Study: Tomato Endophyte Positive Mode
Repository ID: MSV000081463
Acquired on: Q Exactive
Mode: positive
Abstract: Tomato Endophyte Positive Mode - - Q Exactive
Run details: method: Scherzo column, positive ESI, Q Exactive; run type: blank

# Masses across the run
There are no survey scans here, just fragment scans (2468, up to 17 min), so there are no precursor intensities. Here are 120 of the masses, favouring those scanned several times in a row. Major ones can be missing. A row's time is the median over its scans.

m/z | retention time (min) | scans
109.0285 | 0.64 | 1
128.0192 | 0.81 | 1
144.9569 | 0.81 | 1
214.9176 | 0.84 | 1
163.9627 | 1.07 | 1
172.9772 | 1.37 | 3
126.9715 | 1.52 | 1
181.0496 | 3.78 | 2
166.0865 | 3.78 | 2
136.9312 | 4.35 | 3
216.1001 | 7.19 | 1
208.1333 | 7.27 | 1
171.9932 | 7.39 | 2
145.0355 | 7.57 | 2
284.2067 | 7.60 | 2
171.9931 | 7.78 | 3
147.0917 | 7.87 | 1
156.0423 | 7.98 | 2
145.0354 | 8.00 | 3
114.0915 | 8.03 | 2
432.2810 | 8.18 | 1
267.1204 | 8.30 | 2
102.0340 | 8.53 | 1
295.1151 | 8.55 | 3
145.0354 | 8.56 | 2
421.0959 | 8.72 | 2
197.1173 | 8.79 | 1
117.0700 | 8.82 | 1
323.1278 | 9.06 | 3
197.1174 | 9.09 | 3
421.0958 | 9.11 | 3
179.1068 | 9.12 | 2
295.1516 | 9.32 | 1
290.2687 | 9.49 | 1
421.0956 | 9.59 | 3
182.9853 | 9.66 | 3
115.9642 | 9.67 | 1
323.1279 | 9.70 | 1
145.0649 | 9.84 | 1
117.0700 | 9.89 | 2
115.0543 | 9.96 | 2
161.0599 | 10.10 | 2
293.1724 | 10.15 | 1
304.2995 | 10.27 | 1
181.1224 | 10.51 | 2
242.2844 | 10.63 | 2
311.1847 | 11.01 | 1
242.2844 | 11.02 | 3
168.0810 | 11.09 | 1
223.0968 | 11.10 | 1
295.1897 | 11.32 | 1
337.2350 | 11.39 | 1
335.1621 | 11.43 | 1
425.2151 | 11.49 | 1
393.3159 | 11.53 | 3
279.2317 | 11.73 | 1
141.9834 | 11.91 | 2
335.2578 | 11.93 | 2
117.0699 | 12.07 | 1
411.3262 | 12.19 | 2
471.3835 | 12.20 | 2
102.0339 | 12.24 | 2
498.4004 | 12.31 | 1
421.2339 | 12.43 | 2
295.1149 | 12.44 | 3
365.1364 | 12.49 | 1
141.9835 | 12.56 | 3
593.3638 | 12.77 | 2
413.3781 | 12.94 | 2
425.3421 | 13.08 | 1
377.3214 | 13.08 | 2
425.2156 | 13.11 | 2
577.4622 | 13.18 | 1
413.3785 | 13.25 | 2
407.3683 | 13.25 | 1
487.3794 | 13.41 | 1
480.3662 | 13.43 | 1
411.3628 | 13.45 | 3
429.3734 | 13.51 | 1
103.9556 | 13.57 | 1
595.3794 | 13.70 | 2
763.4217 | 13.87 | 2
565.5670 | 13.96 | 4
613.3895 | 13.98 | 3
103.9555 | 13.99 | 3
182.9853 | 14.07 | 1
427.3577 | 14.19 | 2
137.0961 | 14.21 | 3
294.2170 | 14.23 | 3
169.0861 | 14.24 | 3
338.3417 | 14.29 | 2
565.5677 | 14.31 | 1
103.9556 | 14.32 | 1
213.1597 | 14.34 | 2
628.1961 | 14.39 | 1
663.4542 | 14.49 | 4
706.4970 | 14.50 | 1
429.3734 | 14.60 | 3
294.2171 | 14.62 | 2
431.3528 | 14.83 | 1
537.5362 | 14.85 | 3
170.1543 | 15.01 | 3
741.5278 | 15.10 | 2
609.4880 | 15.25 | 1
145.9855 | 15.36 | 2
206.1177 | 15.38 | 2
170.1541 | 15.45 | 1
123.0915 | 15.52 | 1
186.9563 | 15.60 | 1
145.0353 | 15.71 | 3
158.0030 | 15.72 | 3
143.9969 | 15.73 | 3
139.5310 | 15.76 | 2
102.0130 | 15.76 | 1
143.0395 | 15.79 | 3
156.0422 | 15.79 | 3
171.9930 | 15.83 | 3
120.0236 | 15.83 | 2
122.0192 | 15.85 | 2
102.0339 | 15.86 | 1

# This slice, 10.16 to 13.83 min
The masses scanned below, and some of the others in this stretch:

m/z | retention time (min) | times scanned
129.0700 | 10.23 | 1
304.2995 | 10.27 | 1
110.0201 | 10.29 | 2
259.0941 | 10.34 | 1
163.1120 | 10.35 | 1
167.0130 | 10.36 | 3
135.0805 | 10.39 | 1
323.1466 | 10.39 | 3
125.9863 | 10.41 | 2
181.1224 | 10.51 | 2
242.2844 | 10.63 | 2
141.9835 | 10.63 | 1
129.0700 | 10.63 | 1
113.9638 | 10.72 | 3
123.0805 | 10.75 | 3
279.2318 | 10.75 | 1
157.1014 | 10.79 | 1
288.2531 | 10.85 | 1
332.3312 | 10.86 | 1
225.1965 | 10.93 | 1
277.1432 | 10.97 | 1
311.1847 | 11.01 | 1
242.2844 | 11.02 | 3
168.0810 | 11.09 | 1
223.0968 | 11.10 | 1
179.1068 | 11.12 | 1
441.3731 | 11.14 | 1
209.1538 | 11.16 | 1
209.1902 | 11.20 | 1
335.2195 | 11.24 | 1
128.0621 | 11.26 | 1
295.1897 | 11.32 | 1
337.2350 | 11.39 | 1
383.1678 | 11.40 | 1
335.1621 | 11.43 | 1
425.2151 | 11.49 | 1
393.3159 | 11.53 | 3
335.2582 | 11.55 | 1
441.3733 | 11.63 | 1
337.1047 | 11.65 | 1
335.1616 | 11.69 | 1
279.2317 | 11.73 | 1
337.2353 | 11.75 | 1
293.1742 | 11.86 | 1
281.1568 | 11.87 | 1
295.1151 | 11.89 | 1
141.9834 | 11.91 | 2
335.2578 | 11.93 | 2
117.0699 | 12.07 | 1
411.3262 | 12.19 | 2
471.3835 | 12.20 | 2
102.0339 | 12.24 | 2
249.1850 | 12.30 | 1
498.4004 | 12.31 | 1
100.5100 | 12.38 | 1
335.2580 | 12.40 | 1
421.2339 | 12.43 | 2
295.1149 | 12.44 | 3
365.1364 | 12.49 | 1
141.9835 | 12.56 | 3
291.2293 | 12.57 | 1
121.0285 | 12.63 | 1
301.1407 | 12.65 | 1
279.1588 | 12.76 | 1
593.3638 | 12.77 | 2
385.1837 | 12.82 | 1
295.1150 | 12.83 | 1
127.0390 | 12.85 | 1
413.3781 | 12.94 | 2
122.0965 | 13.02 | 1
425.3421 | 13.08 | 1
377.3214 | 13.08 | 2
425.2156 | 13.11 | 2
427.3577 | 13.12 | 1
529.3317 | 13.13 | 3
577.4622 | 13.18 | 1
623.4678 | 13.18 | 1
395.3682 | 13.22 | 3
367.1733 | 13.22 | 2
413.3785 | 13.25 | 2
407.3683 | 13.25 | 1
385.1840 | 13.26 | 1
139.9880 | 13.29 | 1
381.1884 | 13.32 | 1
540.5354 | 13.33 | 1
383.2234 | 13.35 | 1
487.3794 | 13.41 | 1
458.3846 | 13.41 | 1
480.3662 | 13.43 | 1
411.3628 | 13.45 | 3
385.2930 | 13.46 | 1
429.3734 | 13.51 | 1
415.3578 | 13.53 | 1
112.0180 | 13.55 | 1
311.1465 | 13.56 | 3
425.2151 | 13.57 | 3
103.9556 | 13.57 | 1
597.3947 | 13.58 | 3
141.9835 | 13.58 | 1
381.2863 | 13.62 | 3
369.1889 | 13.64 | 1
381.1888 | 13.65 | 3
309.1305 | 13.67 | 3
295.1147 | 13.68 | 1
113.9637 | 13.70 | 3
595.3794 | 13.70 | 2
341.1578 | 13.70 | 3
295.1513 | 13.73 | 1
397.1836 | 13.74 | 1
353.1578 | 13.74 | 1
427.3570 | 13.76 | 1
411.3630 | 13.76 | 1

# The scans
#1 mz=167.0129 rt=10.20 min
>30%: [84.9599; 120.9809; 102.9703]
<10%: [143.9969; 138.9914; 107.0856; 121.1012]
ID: Likely inorganic or metal-containing ion.

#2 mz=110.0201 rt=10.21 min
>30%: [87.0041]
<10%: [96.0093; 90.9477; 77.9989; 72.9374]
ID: Likely inorganic or metal-containing ion.

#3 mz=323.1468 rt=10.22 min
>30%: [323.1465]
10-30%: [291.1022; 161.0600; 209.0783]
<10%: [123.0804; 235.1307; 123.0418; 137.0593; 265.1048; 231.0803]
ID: Best ion formula, uncertain: C15H24NaO6+.
Peaks: 323.1465 C15H24NaO6+ precursor; 265.1048 C12H18NaO5+ (C3H6O lost); 235.1307 C12H20NaO3+ (C3H4O3 lost); 209.0783 C9H14NaO4+; 161.0600 C10H9O2+; 137.0593 C8H9O2+; 123.0804 C8H11O+; 123.0418 C5H8NaO2+

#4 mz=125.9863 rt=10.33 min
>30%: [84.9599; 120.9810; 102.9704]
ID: Probably not a sample metabolite as such: calcium adduct ion, CaC3H4NO2+.

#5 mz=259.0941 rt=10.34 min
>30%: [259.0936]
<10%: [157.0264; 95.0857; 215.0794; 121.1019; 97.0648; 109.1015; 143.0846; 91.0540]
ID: Best ion formula, uncertain: C13H16NaO4+.
Peaks: 259.0936 C13H16NaO4+ precursor; 157.0264 C8H6NaO2+; 121.1019 C9H13+; 109.1015 C8H13+; 97.0648 C6H9O+; 95.0857 C7H11+; 91.0540 C7H7+

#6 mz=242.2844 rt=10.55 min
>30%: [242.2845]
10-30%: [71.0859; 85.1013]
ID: The ion is C16H36N+. Likely class: Organonitrogen compounds.
Peaks: 242.2845 C16H36N+ precursor; 85.1013 C6H13+; 71.0859 C5H11+

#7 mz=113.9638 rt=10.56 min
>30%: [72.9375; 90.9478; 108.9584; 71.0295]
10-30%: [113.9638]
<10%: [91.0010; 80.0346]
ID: Probably not a sample metabolite as such: iron adduct ion, FeC2H4NO+.

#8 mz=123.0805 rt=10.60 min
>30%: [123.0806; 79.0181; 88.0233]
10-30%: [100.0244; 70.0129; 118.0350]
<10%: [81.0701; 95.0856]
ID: Ion C8H11O+, likely [M+H]+ of C8H10O; structure open.

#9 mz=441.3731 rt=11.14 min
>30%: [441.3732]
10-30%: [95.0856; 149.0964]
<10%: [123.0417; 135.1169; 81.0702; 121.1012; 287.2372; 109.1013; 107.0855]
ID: [M+H]+ of C30H48O2; a weak lead is 11-oxo-alpha-amyrin, CC1CCC2(C)CCC3(C)C(=CC(=O)C4C5(C)CCC(O)C(C)(C)C5CCC43C)C2C1C or something close to it. Likely class: Prenol lipids.
Peaks: 441.3732 C30H49O2+ precursor; 287.2372 C20H31O+; 149.0964 C10H13O+; 135.1169 C10H15+; 121.1012 C9H13+; 109.1013 C8H13+; 107.0855 C8H11+; 95.0856 C7H11+; 81.0702 C6H9+
Ranked candidates for C30H48O2 [M+H]+: 11-oxo-alpha-amyrin, CC1CCC2(C)CCC3(C)C(=CC(=O)C4C5(C)CCC(O)C(C)(C)C5CCC43C)C2C1C 0.16; 11-oxo-beta-amyrin, CC1(C)CCC2(C)CCC3(C)C(=CC(=O)C4C5(C)CCC(O)C(C)(C)C5CCC43C)C2C1 0.09; none of these 0.75

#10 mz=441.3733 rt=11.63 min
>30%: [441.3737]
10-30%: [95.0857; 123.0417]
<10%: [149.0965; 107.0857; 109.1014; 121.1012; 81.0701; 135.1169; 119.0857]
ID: Ion C30H49O2+, likely [M+H]+ of C30H48O2; structure open.
Peaks: 441.3737 C30H49O2+ precursor; 149.0965 C10H13O+; 135.1169 C10H15+; 121.1012 C9H13+; 119.0857 C9H11+; 109.1014 C8H13+; 107.0857 C8H11+; 95.0857 C7H11+; 81.0701 C6H9+
Ranked candidates for C30H48O2 [M+H]+: allobetulone, CC1(C)CCC23CCC4(C)C(CCC5C6(C)CCC(=O)C(C)(C)C6CCC54C)C2C1OC3 0.08; Canophyllal, CC1C(=O)CCC2C1(C)CCC1C2(C)CCC2(C)C3CC(C)(C)CCC3(C=O)CCC12C 0.06; none of these 0.86

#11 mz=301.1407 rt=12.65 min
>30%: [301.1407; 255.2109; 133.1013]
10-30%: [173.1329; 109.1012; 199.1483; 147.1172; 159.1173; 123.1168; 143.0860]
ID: Ion C16H22NaO4+, likely [M+Na]+ of C16H22O4; structure open.
Peaks: 301.1407 C16H22NaO4+ precursor; 199.1483 C15H19+; 173.1329 C13H17+; 159.1173 C12H15+; 147.1172 C11H15+; 143.0860 C11H11+; 133.1013 C10H13+; 123.1168 C9H15+; 109.1012 C8H13+
Ranked candidates for C16H22O4 [M+Na]+: Dibutyl phthalate, CCCCOC(=O)c1ccccc1C(=O)OCCCC 0.22; Diisobutyl phthalate, CC(C)COC(=O)c1ccccc1C(=O)OCC(C)C 0.08; Dibutyl terephthalate, CCCCOC(=O)c1ccc(C(=O)OCCCC)cc1 0.06; none of these 0.64

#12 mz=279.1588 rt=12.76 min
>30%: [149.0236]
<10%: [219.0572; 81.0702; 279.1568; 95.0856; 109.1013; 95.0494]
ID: C16H22O4, [M+H]+: Dibutyl phthalate or an isomer (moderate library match). CCCCOC(=O)c1ccccc1C(=O)OCCCC.
Peaks: 279.1568 C16H23O4+ precursor; 149.0236 C8H5O3+; 109.1013 C8H13+; 95.0856 C7H11+; 81.0702 C6H9+

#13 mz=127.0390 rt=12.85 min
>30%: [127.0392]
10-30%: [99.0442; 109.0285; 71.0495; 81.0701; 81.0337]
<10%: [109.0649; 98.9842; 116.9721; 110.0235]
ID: Best ion formula, uncertain: C6H7O3+. May be an in-source fragment.
Peaks: 127.0392 C6H7O3+ precursor; 109.0285 C6H5O2+ (H2O lost); 99.0442 C5H7O2+ (CO lost); 81.0337 C5H5O+ (CH2O2 lost); 71.0495 C4H7O+ (C2O2 lost)

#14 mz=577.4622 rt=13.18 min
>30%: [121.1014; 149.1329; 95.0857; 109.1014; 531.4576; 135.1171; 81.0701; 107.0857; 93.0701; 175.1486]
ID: Best ion formula, uncertain: C39H61O3+.
Peaks: 531.4576 C38H59O+ (CH2O2 lost); 175.1486 C13H19+; 149.1329 C11H17+; 135.1171 C10H15+; 121.1014 C9H13+; 109.1014 C8H13+; 107.0857 C8H11+; 95.0857 C7H11+; 93.0701 C7H9+; 81.0701 C6H9+

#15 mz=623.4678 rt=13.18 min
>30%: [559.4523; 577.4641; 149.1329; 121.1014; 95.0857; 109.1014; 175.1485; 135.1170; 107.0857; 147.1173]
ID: Best ion formula, uncertain: C40H63O5+.
Peaks: 577.4641 C39H61O3+ (CH2O2 lost); 559.4523 C39H59O2+ (CH2O2 + H2O lost); 175.1485 C13H19+; 149.1329 C11H17+; 147.1173 C11H15+; 135.1170 C10H15+; 121.1014 C9H13+; 109.1014 C8H13+; 107.0857 C8H11+; 95.0857 C7H11+

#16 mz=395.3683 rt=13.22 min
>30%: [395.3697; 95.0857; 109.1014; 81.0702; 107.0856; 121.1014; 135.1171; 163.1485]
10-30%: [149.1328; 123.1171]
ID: The ion is C29H47+. Likely class: Steroids and steroid derivatives.
Peaks: 395.3697 C29H47+ precursor; 163.1485 C12H19+; 149.1328 C11H17+; 135.1171 C10H15+; 123.1171 C9H15+; 121.1014 C9H13+; 109.1014 C8H13+; 107.0856 C8H11+; 95.0857 C7H11+; 81.0702 C6H9+

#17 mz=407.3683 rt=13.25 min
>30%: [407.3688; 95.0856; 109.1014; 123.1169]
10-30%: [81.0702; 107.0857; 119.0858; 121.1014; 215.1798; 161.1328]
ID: The ion is C30H47+.
Peaks: 407.3688 C30H47+ precursor; 215.1798 C16H23+; 161.1328 C12H17+; 123.1169 C9H15+; 121.1014 C9H13+; 119.0858 C9H11+; 109.1014 C8H13+; 107.0857 C8H11+; 95.0856 C7H11+; 81.0702 C6H9+

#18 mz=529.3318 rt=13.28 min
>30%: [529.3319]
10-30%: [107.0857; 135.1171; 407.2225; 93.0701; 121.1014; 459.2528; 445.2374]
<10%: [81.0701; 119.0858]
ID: Formula candidates: C35H45O4+, score 0.84. Assuming C35H45O4+: assigned product ions: 459.2528 C30H35O4+, 445.2374 C29H33O4+, 407.2225 C26H31O4+, 135.1171 C10H15+, 121.1014 C9H13+, 119.0858 C9H11+, 107.0857 C8H11+, 93.0701 C7H9+, 81.0701 C6H9+.

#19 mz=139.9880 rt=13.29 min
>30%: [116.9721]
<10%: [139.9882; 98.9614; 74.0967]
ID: Likely inorganic or metal-containing ion.

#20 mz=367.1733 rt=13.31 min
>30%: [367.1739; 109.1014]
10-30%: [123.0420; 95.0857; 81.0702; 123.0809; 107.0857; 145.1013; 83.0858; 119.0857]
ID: Ion C17H28NaO7+, likely [M+Na]+ of C17H28O7; structure open.
Peaks: 367.1739 C17H28NaO7+ precursor; 145.1013 C11H13+; 123.0809 C8H11O+; 123.0420 C5H8NaO2+; 119.0857 C9H11+; 109.1014 C8H13+; 107.0857 C8H11+; 95.0857 C7H11+; 83.0858 C6H11+; 81.0702 C6H9+

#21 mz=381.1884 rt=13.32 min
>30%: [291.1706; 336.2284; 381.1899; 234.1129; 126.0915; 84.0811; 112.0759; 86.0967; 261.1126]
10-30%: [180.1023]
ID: By mass alone: 126.0915 C7H12NO+, 112.0759 C6H10NO+, 86.0967 C5H12N+, 84.0811 C5H10N+. Often a marker: 86.0967 (leucine or isoleucine immonium), 84.0811 (lysine or pipecolate immonium); isomers are possible.

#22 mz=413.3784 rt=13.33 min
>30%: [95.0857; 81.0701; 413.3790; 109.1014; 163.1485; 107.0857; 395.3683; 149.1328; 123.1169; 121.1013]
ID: Ion C29H49O+, likely [M+H]+ of C29H48O; structure open.
Peaks: 413.3790 C29H49O+ precursor; 395.3683 C29H47+ (H2O lost); 163.1485 C12H19+; 149.1328 C11H17+; 123.1169 C9H15+; 121.1013 C9H13+; 109.1014 C8H13+; 107.0857 C8H11+; 95.0857 C7H11+; 81.0701 C6H9+

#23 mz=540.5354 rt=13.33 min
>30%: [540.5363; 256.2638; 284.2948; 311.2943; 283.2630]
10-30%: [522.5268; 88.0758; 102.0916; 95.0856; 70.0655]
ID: The ion is C34H70NO3+.
Peaks: 540.5363 C34H70NO3+ precursor; 522.5268 C34H68NO2+ (H2O lost); 311.2943 C20H39O2+; 284.2948 C18H38NO+; 283.2630 C18H35O2+; 256.2638 C16H34NO+; 102.0916 C5H12NO+; 95.0856 C7H11+; 88.0758 C4H10NO+; 70.0655 C4H8N+

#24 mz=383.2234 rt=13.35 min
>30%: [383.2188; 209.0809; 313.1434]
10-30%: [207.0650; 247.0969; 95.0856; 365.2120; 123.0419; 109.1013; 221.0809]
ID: Precursor loses H2O to 365.2120. Formula candidates: C24H31O4+, score 0.80. Assuming C24H31O4+: assigned ions: 365.2120 C24H29O3+, 313.1434 C19H21O4+, 247.0969 C14H15O4+, 221.0809 C12H13O4+, 209.0809 C11H13O4+, 207.0650 C11H11O4+, 109.1013 C8H13+, 95.0856 C7H11+.

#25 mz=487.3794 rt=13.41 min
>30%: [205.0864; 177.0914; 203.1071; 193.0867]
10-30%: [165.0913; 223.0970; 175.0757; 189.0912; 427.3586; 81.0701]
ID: The ion is C31H51O4+. Likely class: Prenol lipids.
Peaks: 427.3586 C29H47O2+ (C2H4O2 lost); 223.0970 C12H15O4+; 205.0864 C12H13O3+; 203.1071 C13H15O2+; 193.0867 C11H13O3+; 189.0912 C12H13O2+; 177.0914 C11H13O2+; 175.0757 C11H11O2+; 165.0913 C10H13O2+; 81.0701 C6H9+

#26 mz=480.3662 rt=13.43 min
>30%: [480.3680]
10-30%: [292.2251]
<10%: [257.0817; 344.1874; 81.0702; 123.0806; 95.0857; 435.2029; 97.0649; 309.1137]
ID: Best ion formula, uncertain: C26H51NNaO5+.
Peaks: 480.3680 C26H51NNaO5+ precursor; 292.2251 C16H31NNaO2+; 123.0806 C8H11O+; 97.0649 C6H9O+; 95.0857 C7H11+; 81.0702 C6H9+

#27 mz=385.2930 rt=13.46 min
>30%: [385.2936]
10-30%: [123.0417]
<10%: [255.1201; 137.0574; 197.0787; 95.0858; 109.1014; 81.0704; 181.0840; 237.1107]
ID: [M+Na]+ of C20H42O5; probably 3,6,9,12-Tetraoxatetracosan-1-ol, CCCCCCCCCCCCOCCOCCOCCOCCO or a near isomer. Another ion of the same compound would help confirm this.
Peaks: 385.2936 C20H42NaO5+ precursor; 109.1014 C8H13+; 95.0858 C7H11+; 81.0704 C6H9+

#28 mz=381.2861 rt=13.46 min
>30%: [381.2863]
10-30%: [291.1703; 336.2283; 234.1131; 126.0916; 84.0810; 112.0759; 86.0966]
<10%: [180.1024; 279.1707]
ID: Precursor loses C2H7N to 336.2283. By mass alone: 126.0916 C7H12NO+, 112.0759 C6H10NO+, 86.0966 C5H12N+, 84.0810 C5H10N+. Often a marker: 86.0966 (leucine or isoleucine immonium), 84.0810 (lysine or pipecolate immonium); isomers are possible. Formula candidates: C20H37N4O3+, score 0.10.

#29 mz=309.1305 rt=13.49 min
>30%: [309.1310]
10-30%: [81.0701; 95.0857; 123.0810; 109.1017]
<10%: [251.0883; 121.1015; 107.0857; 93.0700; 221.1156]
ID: Best ion formula, uncertain: C14H22NaO6+. The call may need more than this one scan.
Peaks: 309.1310 C14H22NaO6+ precursor; 251.0883 C11H16NaO5+ (C3H6O lost); 221.1156 C11H18NaO3+ (C3H4O3 lost); 123.0810 C8H11O+; 121.1015 C9H13+; 109.1017 C8H13+; 107.0857 C8H11+; 95.0857 C7H11+; 93.0700 C7H9+; 81.0701 C6H9+

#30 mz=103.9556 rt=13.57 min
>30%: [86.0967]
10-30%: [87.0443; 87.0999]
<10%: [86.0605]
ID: Unassigned.

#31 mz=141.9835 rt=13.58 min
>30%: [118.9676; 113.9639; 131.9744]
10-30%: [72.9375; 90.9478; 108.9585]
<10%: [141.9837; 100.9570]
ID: Likely inorganic or metal-containing ion.

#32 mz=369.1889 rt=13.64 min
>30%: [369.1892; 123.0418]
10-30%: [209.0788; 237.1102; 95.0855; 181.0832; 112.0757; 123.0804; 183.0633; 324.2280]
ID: Ion C17H30NaO7+, likely [M+Na]+ of C17H30O7; structure open.
Peaks: 369.1892 C17H30NaO7+ precursor; 237.1102 C11H18NaO4+; 209.0788 C9H14NaO4+; 183.0633 C7H12NaO4+; 181.0832 C8H14NaO3+; 123.0804 C8H11O+; 123.0418 C5H8NaO2+; 95.0855 C7H11+

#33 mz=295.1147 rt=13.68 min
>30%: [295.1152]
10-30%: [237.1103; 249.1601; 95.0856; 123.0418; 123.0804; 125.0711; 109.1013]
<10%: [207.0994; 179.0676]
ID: Best ion formula, uncertain: C13H20NaO6+. A better scan would help confirm this.
Peaks: 295.1152 C13H20NaO6+ precursor; 237.1103 C11H18NaO4+ (C2H2O2 lost); 207.0994 C10H16NaO3+ (C3H4O3 lost); 179.0676 C8H12NaO3+; 123.0804 C8H11O+; 123.0418 C5H8NaO2+; 109.1013 C8H13+; 95.0856 C7H11+

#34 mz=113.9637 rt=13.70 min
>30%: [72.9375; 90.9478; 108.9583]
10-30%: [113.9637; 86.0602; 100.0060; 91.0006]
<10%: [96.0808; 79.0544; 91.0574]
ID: Probably not a sample metabolite as such: iron adduct ion, FeC2H4NO+.

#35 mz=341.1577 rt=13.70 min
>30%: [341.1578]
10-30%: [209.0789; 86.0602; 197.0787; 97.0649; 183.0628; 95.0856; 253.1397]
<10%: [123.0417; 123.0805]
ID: Best ion formula, uncertain: C15H26NaO7+. Another ion of the same compound would help confirm this.
Peaks: 341.1578 C15H26NaO7+ precursor; 209.0789 C9H14NaO4+; 197.0787 C8H14NaO4+; 183.0628 C7H12NaO4+; 123.0805 C8H11O+; 123.0417 C5H8NaO2+; 97.0649 C6H9O+; 95.0856 C7H11+

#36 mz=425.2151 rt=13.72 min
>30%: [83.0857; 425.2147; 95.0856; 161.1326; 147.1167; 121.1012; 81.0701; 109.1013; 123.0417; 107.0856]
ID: Ion C20H34NaO8+, likely [M+Na]+ of C20H34O8; structure open. A better scan would help confirm this.
Peaks: 425.2147 C20H34NaO8+ precursor; 161.1326 C12H17+; 147.1167 C11H15+; 123.0417 C5H8NaO2+; 121.1012 C9H13+; 109.1013 C8H13+; 107.0856 C8H11+; 95.0856 C7H11+; 83.0857 C6H11+; 81.0701 C6H9+

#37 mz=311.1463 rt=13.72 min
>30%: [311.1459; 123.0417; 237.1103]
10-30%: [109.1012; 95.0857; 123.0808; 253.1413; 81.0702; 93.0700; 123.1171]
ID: Ion C14H24NaO6+, likely [M+Na]+ of C14H24O6; structure open. A better scan would help confirm this.
Peaks: 311.1459 C14H24NaO6+ precursor; 253.1413 C12H22NaO4+ (C2H2O2 lost); 237.1103 C11H18NaO4+ (C3H6O2 lost); 123.1171 C9H15+; 123.0808 C8H11O+; 123.0417 C5H8NaO2+; 109.1012 C8H13+; 95.0857 C7H11+; 93.0700 C7H9+; 81.0702 C6H9+

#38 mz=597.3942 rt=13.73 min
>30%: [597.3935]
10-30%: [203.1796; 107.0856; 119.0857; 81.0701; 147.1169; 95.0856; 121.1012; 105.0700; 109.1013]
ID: Best ion formula, uncertain: C40H53O4+.
Peaks: 597.3935 C40H53O4+ precursor; 203.1796 C15H23+; 147.1169 C11H15+; 121.1012 C9H13+; 119.0857 C9H11+; 109.1013 C8H13+; 107.0856 C8H11+; 105.0700 C8H9+; 95.0856 C7H11+; 81.0701 C6H9+

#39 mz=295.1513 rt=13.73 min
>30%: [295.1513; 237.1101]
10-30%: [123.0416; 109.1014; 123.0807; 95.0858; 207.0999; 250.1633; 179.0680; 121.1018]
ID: Best ion formula, uncertain: C14H24NaO5+. A better scan would help confirm this.
Peaks: 295.1513 C14H24NaO5+ precursor; 237.1101 C11H18NaO4+ (C3H6O lost); 207.0999 C10H16NaO3+ (C4H8O2 lost); 179.0680 C8H12NaO3+; 123.0807 C8H11O+; 123.0416 C5H8NaO2+; 121.1018 C9H13+; 109.1014 C8H13+; 95.0858 C7H11+

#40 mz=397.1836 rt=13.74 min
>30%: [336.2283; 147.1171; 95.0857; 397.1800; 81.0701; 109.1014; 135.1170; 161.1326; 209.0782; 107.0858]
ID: By mass alone: 161.1326 C12H17+, 147.1171 C11H15+, 135.1170 C10H15+, 109.1014 C8H13+, 107.0858 C8H11+, 95.0857 C7H11+, 81.0701 C6H9+.

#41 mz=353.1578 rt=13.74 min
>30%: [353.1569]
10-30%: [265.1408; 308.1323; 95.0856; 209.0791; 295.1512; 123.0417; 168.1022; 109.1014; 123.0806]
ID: By mass alone: 123.0806 C8H11O+, 109.1014 C8H13+, 95.0856 C7H11+.

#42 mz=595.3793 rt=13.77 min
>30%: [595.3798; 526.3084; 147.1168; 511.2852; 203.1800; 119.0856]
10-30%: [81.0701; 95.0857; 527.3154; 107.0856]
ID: Precursor loses C5H8 to 527.3154. Formula candidates: C40H51O4+, score 0.50. Top candidate: [M+H]+ of C40H50O4. Assuming C40H51O4+: fragments: 527.3154 C35H43O4+, 511.2852 C34H39O4+, 203.1800 C15H23+, 147.1168 C11H15+, 119.0856 C9H11+, 107.0856 C8H11+, 95.0857 C7H11+, 81.0701 C6H9+.

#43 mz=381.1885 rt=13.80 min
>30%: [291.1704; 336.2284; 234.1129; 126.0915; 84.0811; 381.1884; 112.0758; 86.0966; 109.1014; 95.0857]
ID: By mass alone: 126.0915 C7H12NO+, 109.1014 C8H13+, 95.0857 C7H11+, 86.0966 C5H12N+, 84.0811 C5H10N+. Often a marker: 86.0966 (leucine or isoleucine immonium), 84.0811 (lysine or pipecolate immonium); isomers are possible.

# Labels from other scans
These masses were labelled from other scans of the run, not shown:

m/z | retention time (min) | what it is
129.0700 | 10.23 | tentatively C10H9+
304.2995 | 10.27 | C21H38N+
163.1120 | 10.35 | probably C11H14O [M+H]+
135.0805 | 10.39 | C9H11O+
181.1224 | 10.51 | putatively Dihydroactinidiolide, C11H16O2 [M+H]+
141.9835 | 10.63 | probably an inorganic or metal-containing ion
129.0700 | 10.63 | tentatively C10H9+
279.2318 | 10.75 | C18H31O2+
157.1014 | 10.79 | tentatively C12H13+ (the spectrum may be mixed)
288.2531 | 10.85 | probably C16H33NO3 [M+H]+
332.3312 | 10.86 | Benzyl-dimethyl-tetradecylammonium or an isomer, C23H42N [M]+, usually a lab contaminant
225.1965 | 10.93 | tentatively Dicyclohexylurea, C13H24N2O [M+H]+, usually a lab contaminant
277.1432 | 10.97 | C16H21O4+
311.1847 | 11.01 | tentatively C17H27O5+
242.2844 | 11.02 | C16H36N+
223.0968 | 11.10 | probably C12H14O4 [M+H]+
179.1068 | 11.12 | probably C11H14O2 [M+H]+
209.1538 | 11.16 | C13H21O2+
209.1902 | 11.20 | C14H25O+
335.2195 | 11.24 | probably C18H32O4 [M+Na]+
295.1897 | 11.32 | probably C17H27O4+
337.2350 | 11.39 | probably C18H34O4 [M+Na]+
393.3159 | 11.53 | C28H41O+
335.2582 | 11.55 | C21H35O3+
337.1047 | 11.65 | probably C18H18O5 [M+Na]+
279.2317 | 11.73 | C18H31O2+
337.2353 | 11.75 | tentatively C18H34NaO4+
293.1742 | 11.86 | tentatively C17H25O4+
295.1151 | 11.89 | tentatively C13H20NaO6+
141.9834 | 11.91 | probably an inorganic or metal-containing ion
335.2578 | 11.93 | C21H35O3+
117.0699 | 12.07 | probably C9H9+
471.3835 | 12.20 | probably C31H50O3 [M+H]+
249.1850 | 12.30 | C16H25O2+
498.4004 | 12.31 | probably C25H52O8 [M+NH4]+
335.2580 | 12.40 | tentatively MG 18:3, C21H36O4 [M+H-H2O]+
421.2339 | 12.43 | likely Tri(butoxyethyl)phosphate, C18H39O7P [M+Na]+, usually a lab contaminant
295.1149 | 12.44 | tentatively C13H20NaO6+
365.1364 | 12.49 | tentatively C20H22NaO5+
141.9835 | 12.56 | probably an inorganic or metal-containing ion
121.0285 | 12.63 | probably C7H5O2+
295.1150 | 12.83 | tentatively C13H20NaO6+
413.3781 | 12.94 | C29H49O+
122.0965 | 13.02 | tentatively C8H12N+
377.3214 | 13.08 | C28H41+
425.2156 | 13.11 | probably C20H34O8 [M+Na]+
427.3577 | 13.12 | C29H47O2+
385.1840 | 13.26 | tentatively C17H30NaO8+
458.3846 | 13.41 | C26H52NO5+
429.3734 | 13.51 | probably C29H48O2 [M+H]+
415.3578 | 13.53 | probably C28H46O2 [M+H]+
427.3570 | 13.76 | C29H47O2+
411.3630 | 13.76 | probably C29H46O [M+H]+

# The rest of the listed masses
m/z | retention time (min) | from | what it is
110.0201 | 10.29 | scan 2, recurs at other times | probably an inorganic or metal-containing ion (perhaps background, or a peak's tail)
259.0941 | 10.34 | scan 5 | tentatively C13H16NaO4+
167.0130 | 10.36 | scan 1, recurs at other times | probably an inorganic or metal-containing ion (perhaps background, or a peak's tail)
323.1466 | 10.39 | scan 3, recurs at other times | tentatively C15H24NaO6+ (perhaps background, or a peak's tail)
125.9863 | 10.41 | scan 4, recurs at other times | probably a calcium adduct ion (perhaps background, or a peak's tail)
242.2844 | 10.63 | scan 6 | C16H36N+
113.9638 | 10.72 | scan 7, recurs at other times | probably an iron adduct ion (perhaps background, or a peak's tail)
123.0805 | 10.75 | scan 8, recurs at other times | probably C8H10O [M+H]+ (perhaps background, or a peak's tail)
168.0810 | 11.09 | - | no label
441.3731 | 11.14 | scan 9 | tentatively 11-oxo-alpha-amyrin or an isomer, C30H48O2 [M+H]+
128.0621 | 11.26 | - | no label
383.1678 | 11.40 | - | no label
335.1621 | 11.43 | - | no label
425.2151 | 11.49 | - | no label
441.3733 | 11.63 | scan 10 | probably C30H48O2 [M+H]+
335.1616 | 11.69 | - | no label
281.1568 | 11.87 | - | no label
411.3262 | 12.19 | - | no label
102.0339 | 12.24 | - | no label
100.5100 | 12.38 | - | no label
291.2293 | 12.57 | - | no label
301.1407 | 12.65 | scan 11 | probably C16H22O4 [M+Na]+
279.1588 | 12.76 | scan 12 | tentatively Dibutyl phthalate or an isomer, C16H22O4 [M+H]+, usually a lab contaminant
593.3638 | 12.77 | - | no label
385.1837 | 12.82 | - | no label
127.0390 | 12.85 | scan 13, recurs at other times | tentatively C6H7O3+ (perhaps background, or a peak's tail)
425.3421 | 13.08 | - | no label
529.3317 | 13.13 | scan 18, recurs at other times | no label (perhaps background, or a peak's tail)
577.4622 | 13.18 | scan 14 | tentatively C39H61O3+
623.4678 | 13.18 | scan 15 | tentatively C40H63O5+
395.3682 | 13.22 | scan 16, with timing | probably [M+H-H2O]+ of the molecule that gives 413.3785 (C29H48O)
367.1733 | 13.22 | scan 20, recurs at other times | probably C17H28O7 [M+Na]+ (perhaps background, or a peak's tail)
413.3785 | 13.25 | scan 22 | probably C29H48O [M+H]+
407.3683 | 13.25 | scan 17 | C30H47+
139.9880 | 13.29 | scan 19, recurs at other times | probably an inorganic or metal-containing ion (perhaps background, or a peak's tail)
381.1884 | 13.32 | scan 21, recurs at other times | no label (perhaps background, or a peak's tail)
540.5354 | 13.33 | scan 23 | C34H70NO3+
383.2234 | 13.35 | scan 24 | no label
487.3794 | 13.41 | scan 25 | C31H51O4+
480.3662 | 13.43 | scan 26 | tentatively C26H51NNaO5+
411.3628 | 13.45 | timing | probably [M+H-H2O]+ of the molecule that gives 429.3734 (C29H48O2)
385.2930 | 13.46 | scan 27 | likely 3,6,9,12-Tetraoxatetracosan-1-ol or an isomer, C20H42O5 [M+Na]+, usually a lab contaminant
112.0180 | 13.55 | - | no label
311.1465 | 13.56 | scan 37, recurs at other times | probably C14H24O6 [M+Na]+ (perhaps background, or a peak's tail)
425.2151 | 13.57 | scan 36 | probably C20H34O8 [M+Na]+
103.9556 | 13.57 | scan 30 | no label
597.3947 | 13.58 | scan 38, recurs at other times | tentatively C40H53O4+ (perhaps background, or a peak's tail)
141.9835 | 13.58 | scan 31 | probably an inorganic or metal-containing ion
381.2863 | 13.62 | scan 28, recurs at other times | no label (perhaps background, or a peak's tail)
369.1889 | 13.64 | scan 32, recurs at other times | probably C17H30O7 [M+Na]+ (perhaps background, or a peak's tail)
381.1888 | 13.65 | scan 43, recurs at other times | no label (perhaps background, or a peak's tail)
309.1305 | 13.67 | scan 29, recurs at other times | tentatively C14H22NaO6+ (perhaps background, or a peak's tail)
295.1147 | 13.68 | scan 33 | tentatively C13H20NaO6+
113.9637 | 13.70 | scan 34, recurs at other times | probably an iron adduct ion (perhaps background, or a peak's tail)
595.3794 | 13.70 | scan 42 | no label
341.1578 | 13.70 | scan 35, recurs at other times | tentatively C15H26NaO7+ (perhaps background, or a peak's tail)
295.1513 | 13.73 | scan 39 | tentatively C14H24NaO5+
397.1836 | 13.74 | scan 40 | no label
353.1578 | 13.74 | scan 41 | no label

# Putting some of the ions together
- At 13.25 min, 2 masses probably come from one molecule, C29H48O: 413.3785 [M+H]+ and 395.3682 [M+H-H2O]+.
- At 13.51 min, 2 masses probably come from one molecule, C29H48O2: 429.3734 [M+H]+ and 411.3628 [M+H-H2O]+.